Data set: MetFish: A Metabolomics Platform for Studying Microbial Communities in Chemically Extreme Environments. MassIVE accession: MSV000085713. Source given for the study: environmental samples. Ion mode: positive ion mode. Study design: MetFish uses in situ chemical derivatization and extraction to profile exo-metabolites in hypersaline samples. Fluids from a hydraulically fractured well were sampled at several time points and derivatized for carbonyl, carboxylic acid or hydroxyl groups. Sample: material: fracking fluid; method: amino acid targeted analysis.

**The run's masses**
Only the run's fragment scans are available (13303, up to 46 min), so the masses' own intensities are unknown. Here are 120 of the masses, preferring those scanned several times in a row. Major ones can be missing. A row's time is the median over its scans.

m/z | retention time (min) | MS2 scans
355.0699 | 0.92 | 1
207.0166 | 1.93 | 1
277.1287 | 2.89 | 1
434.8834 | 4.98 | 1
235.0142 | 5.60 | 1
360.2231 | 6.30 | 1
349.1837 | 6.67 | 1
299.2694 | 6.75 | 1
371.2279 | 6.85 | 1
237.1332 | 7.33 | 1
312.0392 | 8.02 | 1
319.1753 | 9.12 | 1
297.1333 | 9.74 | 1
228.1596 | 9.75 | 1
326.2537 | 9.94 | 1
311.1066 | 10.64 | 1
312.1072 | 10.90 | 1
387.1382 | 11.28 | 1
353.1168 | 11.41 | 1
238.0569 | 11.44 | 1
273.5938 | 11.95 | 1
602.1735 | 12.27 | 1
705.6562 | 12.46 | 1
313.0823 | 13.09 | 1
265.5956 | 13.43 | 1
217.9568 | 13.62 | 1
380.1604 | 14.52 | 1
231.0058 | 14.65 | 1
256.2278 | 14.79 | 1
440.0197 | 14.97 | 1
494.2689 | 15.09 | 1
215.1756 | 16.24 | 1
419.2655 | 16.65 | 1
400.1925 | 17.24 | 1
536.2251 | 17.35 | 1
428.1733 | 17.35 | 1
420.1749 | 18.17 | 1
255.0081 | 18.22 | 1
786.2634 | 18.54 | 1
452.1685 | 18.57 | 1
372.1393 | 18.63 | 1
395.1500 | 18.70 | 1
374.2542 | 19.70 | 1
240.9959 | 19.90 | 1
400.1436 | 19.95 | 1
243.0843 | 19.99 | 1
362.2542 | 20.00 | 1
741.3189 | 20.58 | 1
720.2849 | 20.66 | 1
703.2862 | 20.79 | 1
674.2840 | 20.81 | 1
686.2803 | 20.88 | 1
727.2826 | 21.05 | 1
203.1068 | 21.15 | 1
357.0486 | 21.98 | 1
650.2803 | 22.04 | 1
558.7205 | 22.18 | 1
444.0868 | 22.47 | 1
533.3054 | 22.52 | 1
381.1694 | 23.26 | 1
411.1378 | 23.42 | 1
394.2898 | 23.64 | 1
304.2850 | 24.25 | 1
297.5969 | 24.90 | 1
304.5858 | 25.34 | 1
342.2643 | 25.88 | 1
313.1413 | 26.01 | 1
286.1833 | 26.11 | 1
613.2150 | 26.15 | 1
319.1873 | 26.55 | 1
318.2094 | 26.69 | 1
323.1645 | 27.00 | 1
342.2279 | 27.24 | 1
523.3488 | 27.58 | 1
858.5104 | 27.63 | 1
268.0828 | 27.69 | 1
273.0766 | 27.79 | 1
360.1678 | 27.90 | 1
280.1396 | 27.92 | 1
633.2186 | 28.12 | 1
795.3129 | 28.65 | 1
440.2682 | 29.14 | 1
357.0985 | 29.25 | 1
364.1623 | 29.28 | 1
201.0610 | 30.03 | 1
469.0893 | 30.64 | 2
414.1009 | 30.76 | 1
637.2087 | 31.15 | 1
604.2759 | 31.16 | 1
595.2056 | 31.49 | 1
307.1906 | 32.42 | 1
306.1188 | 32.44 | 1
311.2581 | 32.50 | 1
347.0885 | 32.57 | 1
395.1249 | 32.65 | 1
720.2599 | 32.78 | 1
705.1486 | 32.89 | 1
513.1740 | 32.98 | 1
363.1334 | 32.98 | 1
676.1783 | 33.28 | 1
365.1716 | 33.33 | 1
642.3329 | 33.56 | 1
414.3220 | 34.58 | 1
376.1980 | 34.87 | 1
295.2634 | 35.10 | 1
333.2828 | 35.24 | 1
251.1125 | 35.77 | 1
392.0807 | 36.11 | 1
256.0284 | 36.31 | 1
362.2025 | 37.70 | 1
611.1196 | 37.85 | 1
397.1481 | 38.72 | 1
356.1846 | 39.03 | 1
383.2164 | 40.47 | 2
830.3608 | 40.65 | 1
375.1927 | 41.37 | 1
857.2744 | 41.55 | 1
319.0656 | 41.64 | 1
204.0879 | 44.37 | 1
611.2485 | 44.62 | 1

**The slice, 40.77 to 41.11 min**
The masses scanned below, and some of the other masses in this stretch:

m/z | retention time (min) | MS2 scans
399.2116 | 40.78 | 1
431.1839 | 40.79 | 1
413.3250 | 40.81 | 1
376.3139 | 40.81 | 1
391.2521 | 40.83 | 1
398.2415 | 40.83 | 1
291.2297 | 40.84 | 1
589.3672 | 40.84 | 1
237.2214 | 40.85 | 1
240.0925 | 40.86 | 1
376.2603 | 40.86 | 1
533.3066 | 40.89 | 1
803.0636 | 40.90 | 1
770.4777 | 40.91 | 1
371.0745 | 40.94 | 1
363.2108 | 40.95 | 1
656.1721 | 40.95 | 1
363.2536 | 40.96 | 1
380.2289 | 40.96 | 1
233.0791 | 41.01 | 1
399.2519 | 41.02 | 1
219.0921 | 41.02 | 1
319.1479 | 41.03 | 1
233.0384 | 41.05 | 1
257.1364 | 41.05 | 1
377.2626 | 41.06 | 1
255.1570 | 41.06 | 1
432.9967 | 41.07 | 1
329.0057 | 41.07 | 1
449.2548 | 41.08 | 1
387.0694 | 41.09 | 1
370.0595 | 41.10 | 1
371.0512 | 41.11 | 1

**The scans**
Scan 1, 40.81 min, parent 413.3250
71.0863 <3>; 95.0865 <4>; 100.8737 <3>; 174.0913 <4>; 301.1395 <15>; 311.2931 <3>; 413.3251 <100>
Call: Low-mass fragments fit 95.0865 C7H11+, 71.0863 C5H11+.

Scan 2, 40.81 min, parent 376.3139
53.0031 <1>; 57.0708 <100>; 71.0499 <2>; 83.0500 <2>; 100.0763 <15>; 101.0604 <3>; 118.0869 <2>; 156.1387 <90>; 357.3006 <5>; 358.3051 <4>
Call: Low-mass fragments fit 100.0763 C5H10NO+, 57.0708 C4H9+.

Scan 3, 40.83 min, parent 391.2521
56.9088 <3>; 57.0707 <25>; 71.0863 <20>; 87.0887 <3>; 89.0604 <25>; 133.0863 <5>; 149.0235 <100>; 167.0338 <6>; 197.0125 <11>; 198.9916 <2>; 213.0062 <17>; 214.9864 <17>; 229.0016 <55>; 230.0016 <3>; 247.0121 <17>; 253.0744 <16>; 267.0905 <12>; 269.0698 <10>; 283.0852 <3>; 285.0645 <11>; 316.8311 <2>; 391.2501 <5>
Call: Low-mass fragments fit 89.0604 C4H9O2+, 71.0863 C5H11+, 57.0707 C4H9+.

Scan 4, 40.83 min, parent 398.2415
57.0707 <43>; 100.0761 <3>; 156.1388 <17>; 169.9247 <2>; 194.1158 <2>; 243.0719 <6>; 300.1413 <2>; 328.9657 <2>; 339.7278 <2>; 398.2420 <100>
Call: Likely formula C21H33N3O3 ([M+Na]+, ion C21H33N3NaO3+). Another ion of the same compound would help confirm this. Confidence 0.70.
Fragment ions: 398.2420 C21H33N3NaO3+ precursor; 194.1158 C9H17NNaO2+; 156.1388 C9H18NO+; 100.0761 C5H10NO+; 57.0707 C4H9+

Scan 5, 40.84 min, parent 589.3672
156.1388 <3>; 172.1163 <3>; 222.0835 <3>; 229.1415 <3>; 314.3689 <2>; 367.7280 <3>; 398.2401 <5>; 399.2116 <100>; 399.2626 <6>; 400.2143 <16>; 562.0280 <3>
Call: Candidate ion formulas, none certain: C33H53N2O5S+, score 0.33.

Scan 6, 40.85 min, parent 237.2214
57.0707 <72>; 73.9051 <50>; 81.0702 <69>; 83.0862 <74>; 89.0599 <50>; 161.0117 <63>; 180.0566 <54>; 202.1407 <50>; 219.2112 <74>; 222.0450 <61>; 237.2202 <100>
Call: Ion formula C16H29O+; adduct and structure open.

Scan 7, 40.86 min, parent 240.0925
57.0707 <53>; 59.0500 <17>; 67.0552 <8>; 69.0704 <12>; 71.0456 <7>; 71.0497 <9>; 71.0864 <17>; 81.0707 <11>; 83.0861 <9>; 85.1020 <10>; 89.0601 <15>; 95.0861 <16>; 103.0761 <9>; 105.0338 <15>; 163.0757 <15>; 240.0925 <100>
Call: Low-mass fragments fit 103.0761 C5H11O2+, 85.1020 C6H13+, 83.0861 C6H11+, 81.0707 C6H9+, 71.0864 C5H11+, 71.0497 C4H7O+, 69.0704 C5H9+, 67.0552 C5H7+, 59.0500 C3H7O+, 57.0707 C4H9+.

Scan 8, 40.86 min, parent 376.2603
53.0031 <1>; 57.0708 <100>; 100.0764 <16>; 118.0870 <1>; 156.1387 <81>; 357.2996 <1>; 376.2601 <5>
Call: Likely formula C21H33N3O3 ([M+H]+, ion C21H34N3O3+). This scan alone may not settle the call. Confidence 0.75.
Ranked candidates for C21H33N3O3 [M+H]+: CC(C)(C)C(=O)Nc1cc(NC(=O)C(C)(C)C)cc(NC(=O)C(C)(C)C)c1, p=0.33; CC(C)(C)C(=O)Nc1cccc(NC(=O)C(C)(C)C)c1NC(=O)C(C)(C)C, p=0.04; CC(C)(C)C(=O)Nc1ccc(NC(=O)C(C)(C)C)c(NC(=O)C(C)(C)C)c1, p=0.04; N-[3,5-bis(2-methylbutanoylamino)phenyl]-2-methylbutanamide, CCC(C)C(=O)Nc1cc(NC(=O)C(C)CC)cc(NC(=O)C(C)CC)c1, p=0.03; other, p=0.56
Fragment ions: 376.2601 C21H34N3O3+ precursor; 156.1387 C9H18NO+; 100.0764 C5H10NO+; 57.0708 C4H9+

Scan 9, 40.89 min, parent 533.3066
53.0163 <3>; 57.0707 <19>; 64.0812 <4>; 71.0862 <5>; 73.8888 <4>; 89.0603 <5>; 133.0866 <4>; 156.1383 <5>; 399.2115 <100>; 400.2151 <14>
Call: Low-mass fragments fit 89.0603 C4H9O2+, 57.0707 C4H9+. Candidate ion formulas, none certain: C25H45N2O10+, score 0.11.

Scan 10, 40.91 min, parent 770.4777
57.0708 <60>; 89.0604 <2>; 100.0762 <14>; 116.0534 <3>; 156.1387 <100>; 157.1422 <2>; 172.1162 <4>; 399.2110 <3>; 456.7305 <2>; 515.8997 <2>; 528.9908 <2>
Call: Low-mass fragments fit 100.0762 C5H10NO+, 57.0708 C4H9+.

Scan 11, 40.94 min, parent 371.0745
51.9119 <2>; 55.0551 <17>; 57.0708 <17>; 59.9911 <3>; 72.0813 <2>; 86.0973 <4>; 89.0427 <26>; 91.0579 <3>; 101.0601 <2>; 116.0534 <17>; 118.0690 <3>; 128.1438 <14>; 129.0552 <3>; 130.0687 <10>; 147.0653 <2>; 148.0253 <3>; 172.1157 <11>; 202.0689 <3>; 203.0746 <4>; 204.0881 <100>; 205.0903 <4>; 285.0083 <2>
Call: Low-mass fragments fit 128.1438 C8H18N+, 57.0708 C4H9+, 55.0551 C4H7+. Candidate ion formulas, none certain: C15H19N2O5S2+, score 0.11.

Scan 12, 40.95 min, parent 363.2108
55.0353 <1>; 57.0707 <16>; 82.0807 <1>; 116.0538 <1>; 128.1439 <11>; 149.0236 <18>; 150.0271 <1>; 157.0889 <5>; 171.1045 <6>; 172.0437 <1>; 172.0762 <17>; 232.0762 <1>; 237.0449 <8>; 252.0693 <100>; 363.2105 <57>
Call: Low-mass fragments fit 128.1439 C8H18N+, 57.0707 C4H9+.

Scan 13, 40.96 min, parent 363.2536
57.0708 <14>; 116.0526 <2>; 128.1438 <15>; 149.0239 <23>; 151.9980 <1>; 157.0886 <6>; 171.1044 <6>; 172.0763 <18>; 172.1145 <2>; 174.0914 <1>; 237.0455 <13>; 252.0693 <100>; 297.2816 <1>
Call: Tentative composition C22H35O4+. Much of the strong signal is not assigned to this ion.

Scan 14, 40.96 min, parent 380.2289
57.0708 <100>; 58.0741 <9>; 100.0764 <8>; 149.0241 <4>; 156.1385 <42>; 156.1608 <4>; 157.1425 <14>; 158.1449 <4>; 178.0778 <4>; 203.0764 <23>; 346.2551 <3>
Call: Low-mass fragments fit 100.0764 C5H10NO+, 57.0708 C4H9+.

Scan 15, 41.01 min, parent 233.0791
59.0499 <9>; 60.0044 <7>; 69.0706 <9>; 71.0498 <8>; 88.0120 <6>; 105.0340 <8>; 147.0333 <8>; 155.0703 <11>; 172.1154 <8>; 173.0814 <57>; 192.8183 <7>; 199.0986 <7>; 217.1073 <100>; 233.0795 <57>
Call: Low-mass fragments fit 71.0498 C4H7O+, 69.0706 C5H9+, 59.0499 C3H7O+.

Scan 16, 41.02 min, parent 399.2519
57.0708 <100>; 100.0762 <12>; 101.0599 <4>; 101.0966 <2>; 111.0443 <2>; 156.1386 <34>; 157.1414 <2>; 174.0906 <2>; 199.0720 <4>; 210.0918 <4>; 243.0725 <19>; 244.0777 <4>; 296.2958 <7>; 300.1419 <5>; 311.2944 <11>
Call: Likely Tri(butoxyethyl)phosphate, CCCCOCCOP(=O)(OCCOCCCC)OCCOCCCC (C18H39O7P, [M+H]+). Confidence 0.87.
Ranked candidates for C18H39O7P [M+H]+: Tri(butoxyethyl)phosphate, CCCCOCCOP(=O)(OCCOCCCC)OCCOCCCC, p=0.87; other, p=0.13
Fragment ions: 57.0708 C4H9+ from *CCCC

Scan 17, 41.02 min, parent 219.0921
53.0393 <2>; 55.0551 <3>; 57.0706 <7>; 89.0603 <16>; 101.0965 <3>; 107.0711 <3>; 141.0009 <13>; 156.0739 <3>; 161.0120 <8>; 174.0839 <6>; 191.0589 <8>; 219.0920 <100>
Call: Low-mass fragments fit 57.0706 C4H9+, 55.0551 C4H7+, 53.0393 C4H5+.

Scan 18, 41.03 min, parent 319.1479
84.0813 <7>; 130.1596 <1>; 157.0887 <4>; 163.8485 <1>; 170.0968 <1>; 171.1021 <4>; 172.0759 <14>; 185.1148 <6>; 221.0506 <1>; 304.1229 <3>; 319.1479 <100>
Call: Likely N,N-dimethyl-5-piperidin-1-ylsulfonylnaphthalen-1-amine, CN(C)c1cccc2c(S(=O)(=O)N3CCCCC3)cccc12 (C17H22N2O2S, [M+H]+). Confidence 0.72. Likely class: Naphthalenes.
Ranked candidates for C17H22N2O2S [M+H]+: N,N-dimethyl-5-piperidin-1-ylsulfonylnaphthalen-1-amine, CN(C)c1cccc2c(S(=O)(=O)N3CCCCC3)cccc12, p=0.72; other, p=0.28
Fragment ions: 319.1479 C17H23N2O2S+ precursor; 172.0759 C11H10NO+ (C6H13NOS lost); 157.0887 C11H11N+•; 84.0813 C5H10N+ tetrahydropyridinium (piperidine type)

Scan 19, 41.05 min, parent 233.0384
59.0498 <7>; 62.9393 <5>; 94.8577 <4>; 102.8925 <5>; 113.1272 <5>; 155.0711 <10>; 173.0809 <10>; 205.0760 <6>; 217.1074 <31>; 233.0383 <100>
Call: No confident match or formula.

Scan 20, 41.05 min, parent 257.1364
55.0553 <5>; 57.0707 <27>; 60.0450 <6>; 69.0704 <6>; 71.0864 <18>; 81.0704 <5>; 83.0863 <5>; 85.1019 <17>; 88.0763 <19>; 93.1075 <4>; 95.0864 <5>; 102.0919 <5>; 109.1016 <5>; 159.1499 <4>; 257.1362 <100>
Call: Low-mass fragments fit 102.0919 C5H12NO+, 95.0864 C7H11+, 88.0763 C4H10NO+, 85.1019 C6H13+, 83.0863 C6H11+, 81.0704 C6H9+, 71.0864 C5H11+, 69.0704 C5H9+, 60.0450 C2H6NO+, 57.0707 C4H9+.

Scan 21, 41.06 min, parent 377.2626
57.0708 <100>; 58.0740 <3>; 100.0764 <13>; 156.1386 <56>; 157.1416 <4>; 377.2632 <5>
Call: Candidate ion formulas, none certain: C22H37N2OS+, score 0.79. The first would be C22H36N2OS as [M+H]+. If C22H37N2OS+: assigned ions: 156.1386 C9H18NO+, 100.0764 C5H10NO+, 57.0708 C4H9+.

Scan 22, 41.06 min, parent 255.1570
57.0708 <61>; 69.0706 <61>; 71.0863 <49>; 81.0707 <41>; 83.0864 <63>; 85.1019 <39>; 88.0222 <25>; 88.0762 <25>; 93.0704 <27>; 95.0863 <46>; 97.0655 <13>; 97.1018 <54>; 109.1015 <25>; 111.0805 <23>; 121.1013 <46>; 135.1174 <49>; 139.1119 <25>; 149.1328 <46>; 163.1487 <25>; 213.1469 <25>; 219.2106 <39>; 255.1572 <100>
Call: Losses from the precursor: C2H2O to 213.1469. Low-mass fragments fit 97.1018 C7H13+, 88.0762 C4H10NO+, 85.1019 C6H13+, 83.0864 C6H11+, 71.0863 C5H11+, 69.0706 C5H9+, 57.0708 C4H9+.

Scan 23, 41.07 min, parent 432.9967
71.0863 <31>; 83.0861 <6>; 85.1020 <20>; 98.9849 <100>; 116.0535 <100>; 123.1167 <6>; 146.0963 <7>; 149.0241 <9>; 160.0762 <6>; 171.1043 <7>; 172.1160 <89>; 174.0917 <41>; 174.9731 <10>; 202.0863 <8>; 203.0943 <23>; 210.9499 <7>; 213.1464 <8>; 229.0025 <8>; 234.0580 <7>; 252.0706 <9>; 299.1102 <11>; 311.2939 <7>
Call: Low-mass fragments fit 85.1020 C6H13+, 83.0861 C6H11+, 71.0863 C5H11+.

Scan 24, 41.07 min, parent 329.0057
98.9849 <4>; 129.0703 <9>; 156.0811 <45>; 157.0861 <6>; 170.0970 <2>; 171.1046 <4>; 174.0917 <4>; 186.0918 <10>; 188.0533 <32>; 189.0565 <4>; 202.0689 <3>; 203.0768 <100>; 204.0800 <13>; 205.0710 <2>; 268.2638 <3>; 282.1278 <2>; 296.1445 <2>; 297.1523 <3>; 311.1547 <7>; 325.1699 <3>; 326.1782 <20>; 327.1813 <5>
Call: Unknown.

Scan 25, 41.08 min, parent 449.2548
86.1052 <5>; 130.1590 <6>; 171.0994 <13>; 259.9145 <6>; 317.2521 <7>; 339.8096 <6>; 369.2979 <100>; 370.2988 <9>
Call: Tentative composition C20H42NaO7S+. Confidence 0.53.
Ranked candidates for C20H42O7S [M+Na]+: 2-[2-(2-tetradecoxyethoxy)ethoxy]ethyl hydrogen sulfate, CCCCCCCCCCCCCCOCCOCCOCCOS(=O)(=O)O, p=0.43; other, p=0.57
Fragment ions: 369.2979 C20H42NaO4+ (SO3 lost); 317.2521 C18H37O2S+ (C2H5NaO5 lost)

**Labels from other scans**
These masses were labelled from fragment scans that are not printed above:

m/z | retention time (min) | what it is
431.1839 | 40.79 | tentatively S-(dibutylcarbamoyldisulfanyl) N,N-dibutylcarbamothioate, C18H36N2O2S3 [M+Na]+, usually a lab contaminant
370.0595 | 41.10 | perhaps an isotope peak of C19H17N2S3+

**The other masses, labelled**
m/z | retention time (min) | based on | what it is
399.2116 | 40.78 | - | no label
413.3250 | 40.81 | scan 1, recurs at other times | no label (perhaps background, or a peak's tail)
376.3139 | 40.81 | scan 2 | no label
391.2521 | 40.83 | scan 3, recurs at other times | no label (perhaps background, or a peak's tail)
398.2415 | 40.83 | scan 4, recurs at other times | probably C21H33N3O3 [M+Na]+ (perhaps background, or a peak's tail)
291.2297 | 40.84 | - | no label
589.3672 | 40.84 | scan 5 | no label
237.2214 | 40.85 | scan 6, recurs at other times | probably C16H29O+ (perhaps background, or a peak's tail)
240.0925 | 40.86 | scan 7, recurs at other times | no label (perhaps background, or a peak's tail)
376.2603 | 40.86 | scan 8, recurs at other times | probably C21H33N3O3 [M+H]+ (perhaps background, or a peak's tail)
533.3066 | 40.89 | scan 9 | no label
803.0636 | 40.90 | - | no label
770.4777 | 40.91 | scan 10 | no label
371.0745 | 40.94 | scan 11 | no label
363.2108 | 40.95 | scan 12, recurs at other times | no label (perhaps background, or a peak's tail)
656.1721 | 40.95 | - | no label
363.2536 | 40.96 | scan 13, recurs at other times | tentatively C22H35O4+ (the spectrum may be mixed) (perhaps background, or a peak's tail)
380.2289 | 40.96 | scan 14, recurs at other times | no label (perhaps background, or a peak's tail)
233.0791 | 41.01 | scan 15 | no label
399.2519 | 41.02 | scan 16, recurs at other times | likely Tri(butoxyethyl)phosphate, C18H39O7P [M+H]+, usually a lab contaminant (perhaps background, or a peak's tail)
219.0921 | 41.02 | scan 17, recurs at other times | no label (perhaps background, or a peak's tail)
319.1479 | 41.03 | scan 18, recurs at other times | likely N,N-dimethyl-5-piperidin-1-ylsulfonylnaphthalen-1-amine, C17H22N2O2S [M+H]+ (perhaps background, or a peak's tail)
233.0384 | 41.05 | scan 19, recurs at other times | no label (perhaps background, or a peak's tail)
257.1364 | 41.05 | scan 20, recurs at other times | no label (perhaps background, or a peak's tail)
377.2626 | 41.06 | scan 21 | no label
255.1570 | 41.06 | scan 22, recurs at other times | no label (perhaps background, or a peak's tail)
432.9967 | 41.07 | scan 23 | no label
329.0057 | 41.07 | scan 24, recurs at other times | no label (perhaps background, or a peak's tail)
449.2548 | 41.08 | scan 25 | tentatively C20H42NaO7S+
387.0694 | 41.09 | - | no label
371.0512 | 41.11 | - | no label